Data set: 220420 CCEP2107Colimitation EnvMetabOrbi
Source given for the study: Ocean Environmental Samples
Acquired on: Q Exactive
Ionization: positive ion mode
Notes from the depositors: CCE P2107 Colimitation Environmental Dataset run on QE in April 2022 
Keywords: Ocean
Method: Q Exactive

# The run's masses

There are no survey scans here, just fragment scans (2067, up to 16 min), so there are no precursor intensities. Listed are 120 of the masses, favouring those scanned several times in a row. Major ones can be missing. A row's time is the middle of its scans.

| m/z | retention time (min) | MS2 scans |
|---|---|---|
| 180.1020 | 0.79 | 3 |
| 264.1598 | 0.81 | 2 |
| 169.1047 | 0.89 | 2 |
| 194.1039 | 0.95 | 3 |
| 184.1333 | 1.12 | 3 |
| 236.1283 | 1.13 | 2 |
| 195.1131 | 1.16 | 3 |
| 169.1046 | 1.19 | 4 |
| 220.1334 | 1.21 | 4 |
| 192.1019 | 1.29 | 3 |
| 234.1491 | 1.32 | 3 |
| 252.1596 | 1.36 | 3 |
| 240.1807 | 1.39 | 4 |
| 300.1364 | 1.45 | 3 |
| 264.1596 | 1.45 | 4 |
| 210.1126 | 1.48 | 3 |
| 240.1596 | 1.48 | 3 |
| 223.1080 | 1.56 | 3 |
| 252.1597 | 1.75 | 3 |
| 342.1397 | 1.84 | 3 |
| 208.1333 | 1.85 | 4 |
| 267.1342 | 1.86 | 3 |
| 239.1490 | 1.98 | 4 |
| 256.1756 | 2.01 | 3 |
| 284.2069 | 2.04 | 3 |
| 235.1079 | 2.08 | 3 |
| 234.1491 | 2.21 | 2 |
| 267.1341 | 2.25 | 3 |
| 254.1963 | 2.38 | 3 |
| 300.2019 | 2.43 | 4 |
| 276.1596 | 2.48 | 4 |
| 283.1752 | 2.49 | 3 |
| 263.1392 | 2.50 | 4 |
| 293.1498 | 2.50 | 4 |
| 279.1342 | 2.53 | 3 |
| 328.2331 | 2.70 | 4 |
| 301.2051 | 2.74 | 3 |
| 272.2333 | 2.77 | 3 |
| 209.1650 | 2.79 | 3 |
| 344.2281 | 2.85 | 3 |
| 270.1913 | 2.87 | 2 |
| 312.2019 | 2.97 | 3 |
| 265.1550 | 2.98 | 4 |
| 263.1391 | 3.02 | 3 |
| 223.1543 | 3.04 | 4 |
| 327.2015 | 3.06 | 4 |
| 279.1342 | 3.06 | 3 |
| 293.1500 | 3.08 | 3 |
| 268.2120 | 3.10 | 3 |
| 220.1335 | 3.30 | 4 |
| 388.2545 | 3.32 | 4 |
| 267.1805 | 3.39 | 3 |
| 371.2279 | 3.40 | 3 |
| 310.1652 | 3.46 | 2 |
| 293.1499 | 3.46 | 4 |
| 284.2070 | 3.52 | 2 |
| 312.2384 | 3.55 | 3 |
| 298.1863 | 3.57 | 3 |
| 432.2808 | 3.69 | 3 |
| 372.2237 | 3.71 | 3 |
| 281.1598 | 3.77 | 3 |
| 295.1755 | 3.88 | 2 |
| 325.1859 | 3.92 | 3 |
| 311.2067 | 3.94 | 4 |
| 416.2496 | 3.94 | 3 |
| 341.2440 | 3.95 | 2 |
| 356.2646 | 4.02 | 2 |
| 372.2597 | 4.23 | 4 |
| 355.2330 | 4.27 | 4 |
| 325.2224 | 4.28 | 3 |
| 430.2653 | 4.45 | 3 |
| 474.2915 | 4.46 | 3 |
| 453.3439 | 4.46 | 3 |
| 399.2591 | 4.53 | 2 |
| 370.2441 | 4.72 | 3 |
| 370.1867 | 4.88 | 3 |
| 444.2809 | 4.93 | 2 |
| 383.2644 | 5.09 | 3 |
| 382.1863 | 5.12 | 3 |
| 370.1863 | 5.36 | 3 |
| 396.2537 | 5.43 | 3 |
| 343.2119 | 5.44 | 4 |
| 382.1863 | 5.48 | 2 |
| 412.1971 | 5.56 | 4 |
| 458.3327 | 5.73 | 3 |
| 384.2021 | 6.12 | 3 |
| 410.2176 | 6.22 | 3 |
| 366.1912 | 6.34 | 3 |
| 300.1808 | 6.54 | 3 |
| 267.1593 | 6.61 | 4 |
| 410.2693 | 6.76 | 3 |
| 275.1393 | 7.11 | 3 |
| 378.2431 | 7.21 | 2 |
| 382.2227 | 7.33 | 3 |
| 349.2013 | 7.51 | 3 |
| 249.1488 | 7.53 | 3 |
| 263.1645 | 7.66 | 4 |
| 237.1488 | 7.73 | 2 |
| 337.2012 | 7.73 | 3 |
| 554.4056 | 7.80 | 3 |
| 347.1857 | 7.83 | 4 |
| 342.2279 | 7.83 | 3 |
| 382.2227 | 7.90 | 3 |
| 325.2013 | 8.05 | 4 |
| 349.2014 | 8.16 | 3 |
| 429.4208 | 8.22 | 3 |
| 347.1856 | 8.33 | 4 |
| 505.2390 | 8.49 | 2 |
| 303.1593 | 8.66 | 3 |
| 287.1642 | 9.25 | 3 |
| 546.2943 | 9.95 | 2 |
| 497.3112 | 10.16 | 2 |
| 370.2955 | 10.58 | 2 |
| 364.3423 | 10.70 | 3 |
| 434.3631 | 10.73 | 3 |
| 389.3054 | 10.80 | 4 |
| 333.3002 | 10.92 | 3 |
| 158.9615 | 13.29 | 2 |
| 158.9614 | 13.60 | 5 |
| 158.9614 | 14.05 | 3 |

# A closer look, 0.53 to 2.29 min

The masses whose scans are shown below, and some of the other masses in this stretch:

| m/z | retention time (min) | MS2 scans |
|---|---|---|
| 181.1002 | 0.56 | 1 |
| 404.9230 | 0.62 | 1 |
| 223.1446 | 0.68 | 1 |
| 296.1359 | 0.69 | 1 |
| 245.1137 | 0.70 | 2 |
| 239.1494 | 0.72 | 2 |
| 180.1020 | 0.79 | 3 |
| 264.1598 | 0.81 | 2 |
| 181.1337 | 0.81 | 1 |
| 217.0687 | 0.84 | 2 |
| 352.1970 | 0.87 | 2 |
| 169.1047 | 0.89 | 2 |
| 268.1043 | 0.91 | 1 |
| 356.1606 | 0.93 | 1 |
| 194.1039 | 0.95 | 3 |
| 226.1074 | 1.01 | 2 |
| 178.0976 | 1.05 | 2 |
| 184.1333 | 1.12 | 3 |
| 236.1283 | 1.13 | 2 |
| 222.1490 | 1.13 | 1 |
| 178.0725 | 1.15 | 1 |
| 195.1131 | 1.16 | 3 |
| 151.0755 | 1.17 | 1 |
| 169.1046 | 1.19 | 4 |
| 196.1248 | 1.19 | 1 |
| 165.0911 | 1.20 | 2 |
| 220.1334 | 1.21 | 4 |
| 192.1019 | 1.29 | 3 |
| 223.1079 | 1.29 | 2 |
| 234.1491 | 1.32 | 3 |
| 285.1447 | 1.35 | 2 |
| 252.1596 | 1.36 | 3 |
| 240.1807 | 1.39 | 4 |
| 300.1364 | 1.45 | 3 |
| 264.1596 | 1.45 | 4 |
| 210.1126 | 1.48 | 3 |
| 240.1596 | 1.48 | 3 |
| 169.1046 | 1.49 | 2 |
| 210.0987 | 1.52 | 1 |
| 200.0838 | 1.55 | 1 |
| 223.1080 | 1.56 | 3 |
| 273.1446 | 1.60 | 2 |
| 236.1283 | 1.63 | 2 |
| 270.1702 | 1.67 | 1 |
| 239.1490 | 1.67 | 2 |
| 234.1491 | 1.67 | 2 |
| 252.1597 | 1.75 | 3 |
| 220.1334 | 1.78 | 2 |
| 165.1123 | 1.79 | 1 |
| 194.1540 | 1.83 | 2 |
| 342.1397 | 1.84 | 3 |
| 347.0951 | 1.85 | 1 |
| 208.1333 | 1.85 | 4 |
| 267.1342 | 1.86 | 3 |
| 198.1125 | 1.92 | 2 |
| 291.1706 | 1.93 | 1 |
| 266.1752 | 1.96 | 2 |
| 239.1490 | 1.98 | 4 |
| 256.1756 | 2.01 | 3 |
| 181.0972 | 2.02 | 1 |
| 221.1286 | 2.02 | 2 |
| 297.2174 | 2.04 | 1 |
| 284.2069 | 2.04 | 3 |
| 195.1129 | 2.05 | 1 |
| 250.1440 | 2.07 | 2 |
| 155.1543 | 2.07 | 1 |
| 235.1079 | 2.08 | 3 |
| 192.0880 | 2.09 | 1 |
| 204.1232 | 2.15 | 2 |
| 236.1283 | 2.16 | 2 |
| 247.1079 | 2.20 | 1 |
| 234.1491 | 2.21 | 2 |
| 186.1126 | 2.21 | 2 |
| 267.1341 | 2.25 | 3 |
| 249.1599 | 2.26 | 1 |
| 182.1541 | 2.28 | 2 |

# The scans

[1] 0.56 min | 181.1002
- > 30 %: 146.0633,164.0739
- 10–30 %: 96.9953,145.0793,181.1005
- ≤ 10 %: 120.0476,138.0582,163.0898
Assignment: Likely formula C6H16N2O2S ([M+H]+, ion C6H17N2O2S+). Estimated probability 0.77.
Peak assignments: 181.1005 C6H17N2O2S+ (precursor); 164.0739 C6H14NO2S+ (loss of NH3); 163.0898 C6H15N2OS+ (loss of H2O); 146.0633 C6H12NOS+ (loss of H2O + NH3); 145.0793 C6H13N2S+ (loss of 2 H2O); 138.0582 C4H12NO2S+ (loss of C2H5N); 120.0476 C4H10NOS+ (loss of C2H7NO)

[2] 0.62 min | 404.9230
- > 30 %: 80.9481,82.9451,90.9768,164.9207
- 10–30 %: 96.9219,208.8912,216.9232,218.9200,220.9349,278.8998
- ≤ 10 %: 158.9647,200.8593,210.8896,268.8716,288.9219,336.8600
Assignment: Likely inorganic or metal-containing ion. Estimated probability 0.80.

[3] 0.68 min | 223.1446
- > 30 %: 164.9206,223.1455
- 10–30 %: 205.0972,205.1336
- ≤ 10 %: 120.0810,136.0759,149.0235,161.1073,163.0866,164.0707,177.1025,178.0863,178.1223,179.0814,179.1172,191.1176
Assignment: Best ion formula, uncertain: C12H19N2O2+. This ion alone may not settle the call.

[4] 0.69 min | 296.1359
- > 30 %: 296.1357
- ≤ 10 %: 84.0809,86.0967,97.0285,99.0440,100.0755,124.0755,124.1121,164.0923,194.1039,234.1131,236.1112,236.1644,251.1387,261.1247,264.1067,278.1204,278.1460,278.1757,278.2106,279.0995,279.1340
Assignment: Low-mass fragments fit 164.0923 C6H14NO4+, 124.1121 C8H14N+, 124.0755 C7H10NO+, 100.0755 C5H10NO+, 99.0440 C5H7O2+, 97.0285 C5H5O2+, 86.0967 C5H12N+, 84.0809 C5H10N+.

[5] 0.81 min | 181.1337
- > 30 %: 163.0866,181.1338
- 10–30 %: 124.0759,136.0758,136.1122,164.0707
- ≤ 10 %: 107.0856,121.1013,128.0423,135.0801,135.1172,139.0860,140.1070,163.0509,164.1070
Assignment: Best ion formula, uncertain: C10H17N2O+.

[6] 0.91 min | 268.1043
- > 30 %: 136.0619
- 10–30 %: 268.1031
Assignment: Likely Adenosine, Nc1ncnc2c1ncn2C1OC(CO)C(O)C1O (C10H13N5O4, [M+H]+). Estimated probability 0.81.
Peak assignments: 268.1031 C10H14N5O4+ (precursor); 136.0619 C5H6N5+ protonated adenine
Candidates for C10H13N5O4 [M+H]+, with the chance of each: Adenosine, Nc1ncnc2c1ncn2C1OC(CO)C(O)C1O, p=81%; something else, p=19%

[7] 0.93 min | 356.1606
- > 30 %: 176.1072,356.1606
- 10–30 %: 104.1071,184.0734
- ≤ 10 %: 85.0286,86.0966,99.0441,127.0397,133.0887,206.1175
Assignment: Candidate ion formulas, none certain: C19H22N3O4+ 0.88. If right, neutral C19H21N3O4, [M+H]+. Under C19H22N3O4+: fragments: 206.1175 C12H16NO2+, 176.1072 C11H14NO+, 127.0397 C6H7O3+, 104.1071 C5H14NO+, 99.0441 C5H7O2+, 86.0966 C5H12N+, 85.0286 C4H5O2+.

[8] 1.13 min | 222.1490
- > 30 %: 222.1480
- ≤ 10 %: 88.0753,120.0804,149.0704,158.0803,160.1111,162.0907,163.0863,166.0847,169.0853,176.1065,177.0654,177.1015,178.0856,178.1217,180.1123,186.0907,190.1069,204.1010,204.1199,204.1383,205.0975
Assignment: Best ion formula, uncertain: C13H20NO2+.

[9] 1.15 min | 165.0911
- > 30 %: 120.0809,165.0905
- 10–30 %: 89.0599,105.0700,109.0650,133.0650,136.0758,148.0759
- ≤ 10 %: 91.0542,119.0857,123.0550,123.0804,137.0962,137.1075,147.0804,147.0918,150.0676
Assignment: Losses from the precursor: CH4O to 133.0650, C2H4O2 to 105.0700. Low-mass fragments fit 137.0962 C9H13O+, 136.0758 C8H10NO+, 123.0550 C6H7N2O+, 120.0809 C8H10N+, 119.0857 C9H11+, 109.0650 C7H9O+, 105.0700 C8H9+.

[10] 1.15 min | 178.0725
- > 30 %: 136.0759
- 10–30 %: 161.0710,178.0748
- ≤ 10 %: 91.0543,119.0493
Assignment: Low-mass fragments fit 136.0759 C8H10NO+.

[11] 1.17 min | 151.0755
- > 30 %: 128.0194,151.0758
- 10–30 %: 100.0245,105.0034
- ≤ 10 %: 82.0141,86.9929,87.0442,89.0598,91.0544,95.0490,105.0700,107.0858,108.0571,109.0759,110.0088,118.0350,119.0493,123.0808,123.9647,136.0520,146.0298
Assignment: Best ion formula, uncertain: C9H11O2+. Possibly formed in the source.

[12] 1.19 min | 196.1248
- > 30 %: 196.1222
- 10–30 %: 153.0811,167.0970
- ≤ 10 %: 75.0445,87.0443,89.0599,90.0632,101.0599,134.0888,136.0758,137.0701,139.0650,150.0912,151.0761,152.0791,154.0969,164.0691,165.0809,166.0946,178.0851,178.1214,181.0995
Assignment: Unknown.

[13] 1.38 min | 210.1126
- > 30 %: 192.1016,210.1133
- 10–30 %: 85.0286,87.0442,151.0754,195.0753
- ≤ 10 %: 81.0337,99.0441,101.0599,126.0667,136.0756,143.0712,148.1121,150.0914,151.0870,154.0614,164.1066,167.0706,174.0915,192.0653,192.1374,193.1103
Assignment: Likely formula C11H15NO3 ([M+H]+, ion C11H16NO3+). Estimated probability 0.87.
Peak assignments: 210.1133 C11H16NO3+ (precursor); 193.1103 C11H15NO2+•; 192.1016 C11H14NO2+ (loss of H2O); 174.0915 C11H12NO+ (loss of 2 H2O); 167.0706 C9H11O3+ (loss of C2H5N); 164.1066 C10H14NO+ (loss of CH2O2); 151.0754 C9H11O2+ (loss of C2H5NO); 150.0914 C9H12NO+ (loss of C2H4O2); 148.1121 C10H14N+ (loss of CH2O3); 143.0712 C7H11O3+ (loss of C4H5N); 136.0756 C8H10NO+ (loss of C3H6O2); 101.0599 C5H9O2+; 99.0441 C5H7O2+; 87.0442 C4H7O2+; 85.0286 C4H5O2+; 81.0337 C5H5O+

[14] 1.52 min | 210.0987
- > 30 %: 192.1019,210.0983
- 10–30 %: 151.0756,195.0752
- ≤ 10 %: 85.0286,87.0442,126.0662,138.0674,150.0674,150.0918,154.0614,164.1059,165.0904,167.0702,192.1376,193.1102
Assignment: Composition C8H12N5O2+; not identified further. A better scan would help confirm this.

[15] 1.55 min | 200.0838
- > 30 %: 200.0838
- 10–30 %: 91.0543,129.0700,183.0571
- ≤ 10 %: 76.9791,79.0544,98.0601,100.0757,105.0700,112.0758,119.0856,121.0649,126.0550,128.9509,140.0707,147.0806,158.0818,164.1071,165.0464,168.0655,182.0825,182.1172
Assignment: Best ion formula, uncertain: C10H15ClNO+. Estimated probability 0.65.
Peak assignments: 200.0838 C10H15ClNO+ (precursor); 183.0571 C10H12ClO+ (loss of NH3); 165.0464 C10H10Cl+ (loss of H2O + NH3); 164.1071 C10H14NO+ (loss of HCl); 121.0649 C8H9O+ (loss of C2H6ClN); 119.0856 C9H11+ (loss of CH4ClNO); 105.0700 C8H9+ (loss of C2H6ClNO); 91.0543 C7H7+; 79.0544 C6H7+; 76.9791 C2H2ClO+

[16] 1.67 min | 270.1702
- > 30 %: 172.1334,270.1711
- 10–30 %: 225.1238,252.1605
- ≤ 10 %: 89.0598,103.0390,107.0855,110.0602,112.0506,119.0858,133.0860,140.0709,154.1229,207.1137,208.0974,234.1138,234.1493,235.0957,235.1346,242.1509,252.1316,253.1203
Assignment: Likely formula C14H23NO4 ([M+H]+, ion C14H24NO4+). Estimated probability 0.80.
Peak assignments: 270.1711 C14H24NO4+ (precursor); 252.1605 C14H22NO3+ (loss of H2O); 234.1493 C14H20NO2+ (loss of 2 H2O); 208.0974 C11H14NO3+; 172.1334 C9H18NO2+ (loss of C5H6O2); 154.1229 C9H16NO+; 140.0709 C7H10NO2+; 119.0858 C9H11+; 110.0602 C6H8NO+; 107.0855 C8H11+; 103.0390 C4H7O3+

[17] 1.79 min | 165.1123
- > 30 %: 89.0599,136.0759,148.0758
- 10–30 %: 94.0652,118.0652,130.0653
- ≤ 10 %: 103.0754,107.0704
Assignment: Low-mass fragments fit 118.0652 C8H8N+, 107.0704 C4H11O3+, 103.0754 C5H11O2+, 94.0652 C6H8N+, 89.0599 C4H9O2+.

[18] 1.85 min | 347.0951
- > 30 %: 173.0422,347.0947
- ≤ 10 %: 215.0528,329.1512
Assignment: Likely formula C12H20O10 ([M+Na]+, ion C12H20NaO10+). Estimated probability 0.87. Class: Organooxygen compounds.
Peak assignments: 347.0947 C12H20NaO10+ (precursor); 215.0528 C7H12NaO6+; 173.0422 C5H10NaO5+

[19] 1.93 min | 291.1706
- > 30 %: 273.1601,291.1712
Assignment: [M+H]+ of C16H22N2O3; a weak lead is Procaterol, CCC(NC(C)C)C(O)c1ccc(O)c2nc(O)ccc12 or something close to it. Estimated probability 0.63.
Peak assignments: 291.1712 C16H23N2O3+ (precursor); 273.1601 C16H21N2O2+ (loss of H2O)
Candidates for C16H22N2O3 [M+H]+, with the chance of each: Procaterol, CCC(NC(C)C)C(O)c1ccc(O)c2nc(O)ccc12, p=39%; CC1CC23NC4CCN2C(=O)CCC32C(CC(=O)C42)C1O (in silico), p=3%; something else, p=58%

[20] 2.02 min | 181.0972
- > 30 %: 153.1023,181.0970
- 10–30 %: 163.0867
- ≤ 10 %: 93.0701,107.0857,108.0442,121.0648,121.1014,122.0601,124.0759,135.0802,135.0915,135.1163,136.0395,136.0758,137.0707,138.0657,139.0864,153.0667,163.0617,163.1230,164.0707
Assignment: Composition C9H13N2O2+; not identified further. Estimated probability 1.00.
Peak assignments: 181.0970 C9H13N2O2+ (precursor); 164.0707 C9H10NO2+ (loss of NH3); 163.0867 C9H11N2O+ (loss of H2O); 153.1023 C8H13N2O+ (loss of CO); 153.0667 C7H9N2O2+ (loss of C2H4); 139.0864 C7H11N2O+ (loss of C2H2O); 137.0707 C7H9N2O+ (loss of C2H4O); 136.0758 C8H10NO+ (loss of CH3NO); 136.0395 C7H6NO2+ (loss of C2H7N); 135.0915 C8H11N2+ (loss of CH2O2); 124.0759 C7H10NO+ (loss of C2H3NO); 122.0601 C7H8NO+ (loss of C2H5NO); 121.0648 C8H9O+ (loss of CH4N2O); 108.0442 C6H6NO+ (loss of C3H7NO); 107.0857 C8H11+ (loss of CH2N2O2); 93.0701 C7H9+ (loss of C2H4N2O2)

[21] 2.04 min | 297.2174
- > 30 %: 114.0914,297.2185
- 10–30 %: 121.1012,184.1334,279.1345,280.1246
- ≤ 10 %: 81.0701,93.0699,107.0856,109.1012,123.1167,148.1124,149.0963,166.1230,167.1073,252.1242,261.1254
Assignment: Formula only (level 4): C16H28N2O3, [M+H]+.
Peak assignments: 297.2185 C16H29N2O3+ (precursor); 184.1334 C10H18NO2+; 167.1073 C10H15O2+; 166.1230 C10H16NO+; 149.0963 C10H13O+; 148.1124 C10H14N+; 123.1167 C9H15+; 114.0914 C6H12NO+; 109.1012 C8H13+; 107.0856 C8H11+; 93.0699 C7H9+; 81.0701 C6H9+

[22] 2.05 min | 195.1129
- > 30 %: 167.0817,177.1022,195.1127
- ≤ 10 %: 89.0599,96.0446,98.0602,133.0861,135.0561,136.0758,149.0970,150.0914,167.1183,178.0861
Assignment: Composition C10H15N2O2+; not identified further. Estimated probability 0.99.
Peak assignments: 195.1127 C10H15N2O2+ (precursor); 178.0861 C10H12NO2+ (loss of NH3); 177.1022 C10H13N2O+ (loss of H2O); 167.1183 C9H15N2O+ (loss of CO); 167.0817 C8H11N2O2+ (loss of C2H4); 150.0914 C9H12NO+ (loss of CH3NO); 136.0758 C8H10NO+ (loss of C2H5NO); 135.0561 C7H7N2O+ (loss of C3H8O); 98.0602 C5H8NO+ (loss of C5H7NO); 96.0446 C5H6NO+ (loss of C5H9NO)

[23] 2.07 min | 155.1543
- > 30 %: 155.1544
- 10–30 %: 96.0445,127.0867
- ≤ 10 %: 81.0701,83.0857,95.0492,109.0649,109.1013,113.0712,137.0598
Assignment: Low-mass fragments fit 83.0857 C6H11+.

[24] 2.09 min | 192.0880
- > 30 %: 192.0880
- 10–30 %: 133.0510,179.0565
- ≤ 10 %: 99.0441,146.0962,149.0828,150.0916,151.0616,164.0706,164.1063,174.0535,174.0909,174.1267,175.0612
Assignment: Likely formula C8H9N5O ([M+H]+, ion C8H10N5O+).

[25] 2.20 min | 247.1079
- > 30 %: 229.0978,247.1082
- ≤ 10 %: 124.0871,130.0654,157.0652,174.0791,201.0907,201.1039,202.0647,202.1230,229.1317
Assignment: Likely formula C13H14N2O3 ([M+H]+, ion C13H15N2O3+). Estimated probability 0.88.
Peak assignments: 247.1082 C13H15N2O3+ (precursor); 229.0978 C13H13N2O2+ (loss of H2O); 157.0652 C11H9O+ (loss of C2H6N2O2); 130.0654 C9H8N+

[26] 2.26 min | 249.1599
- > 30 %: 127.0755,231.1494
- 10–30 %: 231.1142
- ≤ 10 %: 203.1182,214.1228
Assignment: Composition C14H21N2O2+; not identified further. Estimated probability 0.99.
Peak assignments: 231.1494 C14H19N2O+ (loss of H2O); 214.1228 C14H16NO+ (loss of H2O + NH3); 203.1182 C12H15N2O+ (loss of C2H6O); 127.0755 C7H11O2+

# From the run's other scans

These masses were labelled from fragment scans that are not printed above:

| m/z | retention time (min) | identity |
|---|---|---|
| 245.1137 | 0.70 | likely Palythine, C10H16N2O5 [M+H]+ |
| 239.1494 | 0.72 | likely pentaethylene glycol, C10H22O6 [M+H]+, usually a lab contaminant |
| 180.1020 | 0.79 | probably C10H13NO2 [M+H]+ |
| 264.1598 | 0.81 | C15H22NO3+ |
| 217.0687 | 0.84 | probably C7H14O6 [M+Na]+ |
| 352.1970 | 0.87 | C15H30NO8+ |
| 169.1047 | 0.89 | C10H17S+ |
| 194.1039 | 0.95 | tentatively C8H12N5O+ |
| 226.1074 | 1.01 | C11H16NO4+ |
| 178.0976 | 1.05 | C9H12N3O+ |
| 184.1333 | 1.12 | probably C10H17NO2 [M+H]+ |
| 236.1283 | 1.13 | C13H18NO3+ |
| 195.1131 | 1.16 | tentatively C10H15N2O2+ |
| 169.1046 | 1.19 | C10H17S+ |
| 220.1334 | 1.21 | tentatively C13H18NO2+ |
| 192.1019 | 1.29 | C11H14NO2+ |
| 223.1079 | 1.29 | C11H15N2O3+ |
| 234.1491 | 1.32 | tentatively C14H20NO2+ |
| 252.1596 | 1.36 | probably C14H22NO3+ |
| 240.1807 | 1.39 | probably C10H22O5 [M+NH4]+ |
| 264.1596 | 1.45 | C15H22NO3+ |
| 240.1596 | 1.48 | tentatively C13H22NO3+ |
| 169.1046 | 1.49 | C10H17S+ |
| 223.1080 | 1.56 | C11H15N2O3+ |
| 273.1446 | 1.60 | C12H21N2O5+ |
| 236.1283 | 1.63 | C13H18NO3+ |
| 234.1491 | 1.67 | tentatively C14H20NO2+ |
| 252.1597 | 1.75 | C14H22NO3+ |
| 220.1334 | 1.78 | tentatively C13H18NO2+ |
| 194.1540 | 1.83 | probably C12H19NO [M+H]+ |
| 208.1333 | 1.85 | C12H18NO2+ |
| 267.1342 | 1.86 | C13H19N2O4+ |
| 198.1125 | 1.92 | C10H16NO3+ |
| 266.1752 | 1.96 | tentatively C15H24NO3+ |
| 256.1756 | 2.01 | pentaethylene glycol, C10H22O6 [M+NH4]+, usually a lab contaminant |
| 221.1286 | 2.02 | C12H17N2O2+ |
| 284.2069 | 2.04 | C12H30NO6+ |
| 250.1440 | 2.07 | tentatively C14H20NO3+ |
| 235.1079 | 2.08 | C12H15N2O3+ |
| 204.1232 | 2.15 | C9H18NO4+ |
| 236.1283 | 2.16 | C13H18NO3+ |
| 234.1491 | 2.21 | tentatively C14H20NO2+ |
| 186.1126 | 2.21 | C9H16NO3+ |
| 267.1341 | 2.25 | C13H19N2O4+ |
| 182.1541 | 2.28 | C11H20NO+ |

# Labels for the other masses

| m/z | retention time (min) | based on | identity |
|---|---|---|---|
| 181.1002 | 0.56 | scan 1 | probably C6H16N2O2S [M+H]+ |
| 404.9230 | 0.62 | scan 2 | probably an inorganic or metal-containing ion |
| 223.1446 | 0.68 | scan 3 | tentatively C12H19N2O2+ |
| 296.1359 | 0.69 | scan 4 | unassigned |
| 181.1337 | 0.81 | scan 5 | tentatively C10H17N2O+ |
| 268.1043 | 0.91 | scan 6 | likely Adenosine, C10H13N5O4 [M+H]+ |
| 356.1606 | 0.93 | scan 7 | unassigned |
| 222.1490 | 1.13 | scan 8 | tentatively C13H20NO2+ |
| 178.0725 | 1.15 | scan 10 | unassigned |
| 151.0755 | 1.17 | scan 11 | tentatively C9H11O2+ |
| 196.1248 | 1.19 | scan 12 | unassigned |
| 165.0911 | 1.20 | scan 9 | unassigned |
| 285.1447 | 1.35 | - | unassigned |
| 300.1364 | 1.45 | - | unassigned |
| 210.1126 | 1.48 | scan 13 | probably C11H15NO3 [M+H]+ |
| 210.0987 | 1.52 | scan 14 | probably C8H12N5O2+ |
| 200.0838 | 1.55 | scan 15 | tentatively C10H15ClNO+ |
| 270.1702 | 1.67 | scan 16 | probably C14H23NO4 [M+H]+ |
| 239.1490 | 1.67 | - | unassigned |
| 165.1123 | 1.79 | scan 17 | unassigned |
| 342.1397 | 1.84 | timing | probably [M+NH4]+ of the molecule that gives 347.0951 (C12H20O10) |
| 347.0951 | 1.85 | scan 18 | probably C12H20O10 [M+Na]+ |
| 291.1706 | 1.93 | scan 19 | tentatively Procaterol or an isomer, C16H22N2O3 [M+H]+ |
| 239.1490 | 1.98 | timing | probably [M+H]+ of the molecule that gives 256.1756 (pentaethylene glycol), usually a lab contaminant |
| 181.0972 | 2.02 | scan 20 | C9H13N2O2+ |
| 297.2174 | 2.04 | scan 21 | probably C16H28N2O3 [M+H]+ |
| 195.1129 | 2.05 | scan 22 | C10H15N2O2+ |
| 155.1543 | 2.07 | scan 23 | unassigned |
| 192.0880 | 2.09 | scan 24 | probably C8H9N5O [M+H]+ |
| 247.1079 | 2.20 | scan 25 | probably C13H14N2O3 [M+H]+ |
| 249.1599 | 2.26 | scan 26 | C14H21N2O2+ |

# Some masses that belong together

- At 1.85 min, 2 masses probably come from one molecule, C12H20O10: 347.0951 [M+Na]+ and 342.1397 [M+NH4]+.
- At 2.01 min, 2 masses probably come from one molecule, pentaethylene glycol (C10H22O6), usually a lab contaminant: 256.1756 [M+NH4]+ and 239.1490 [M+H]+.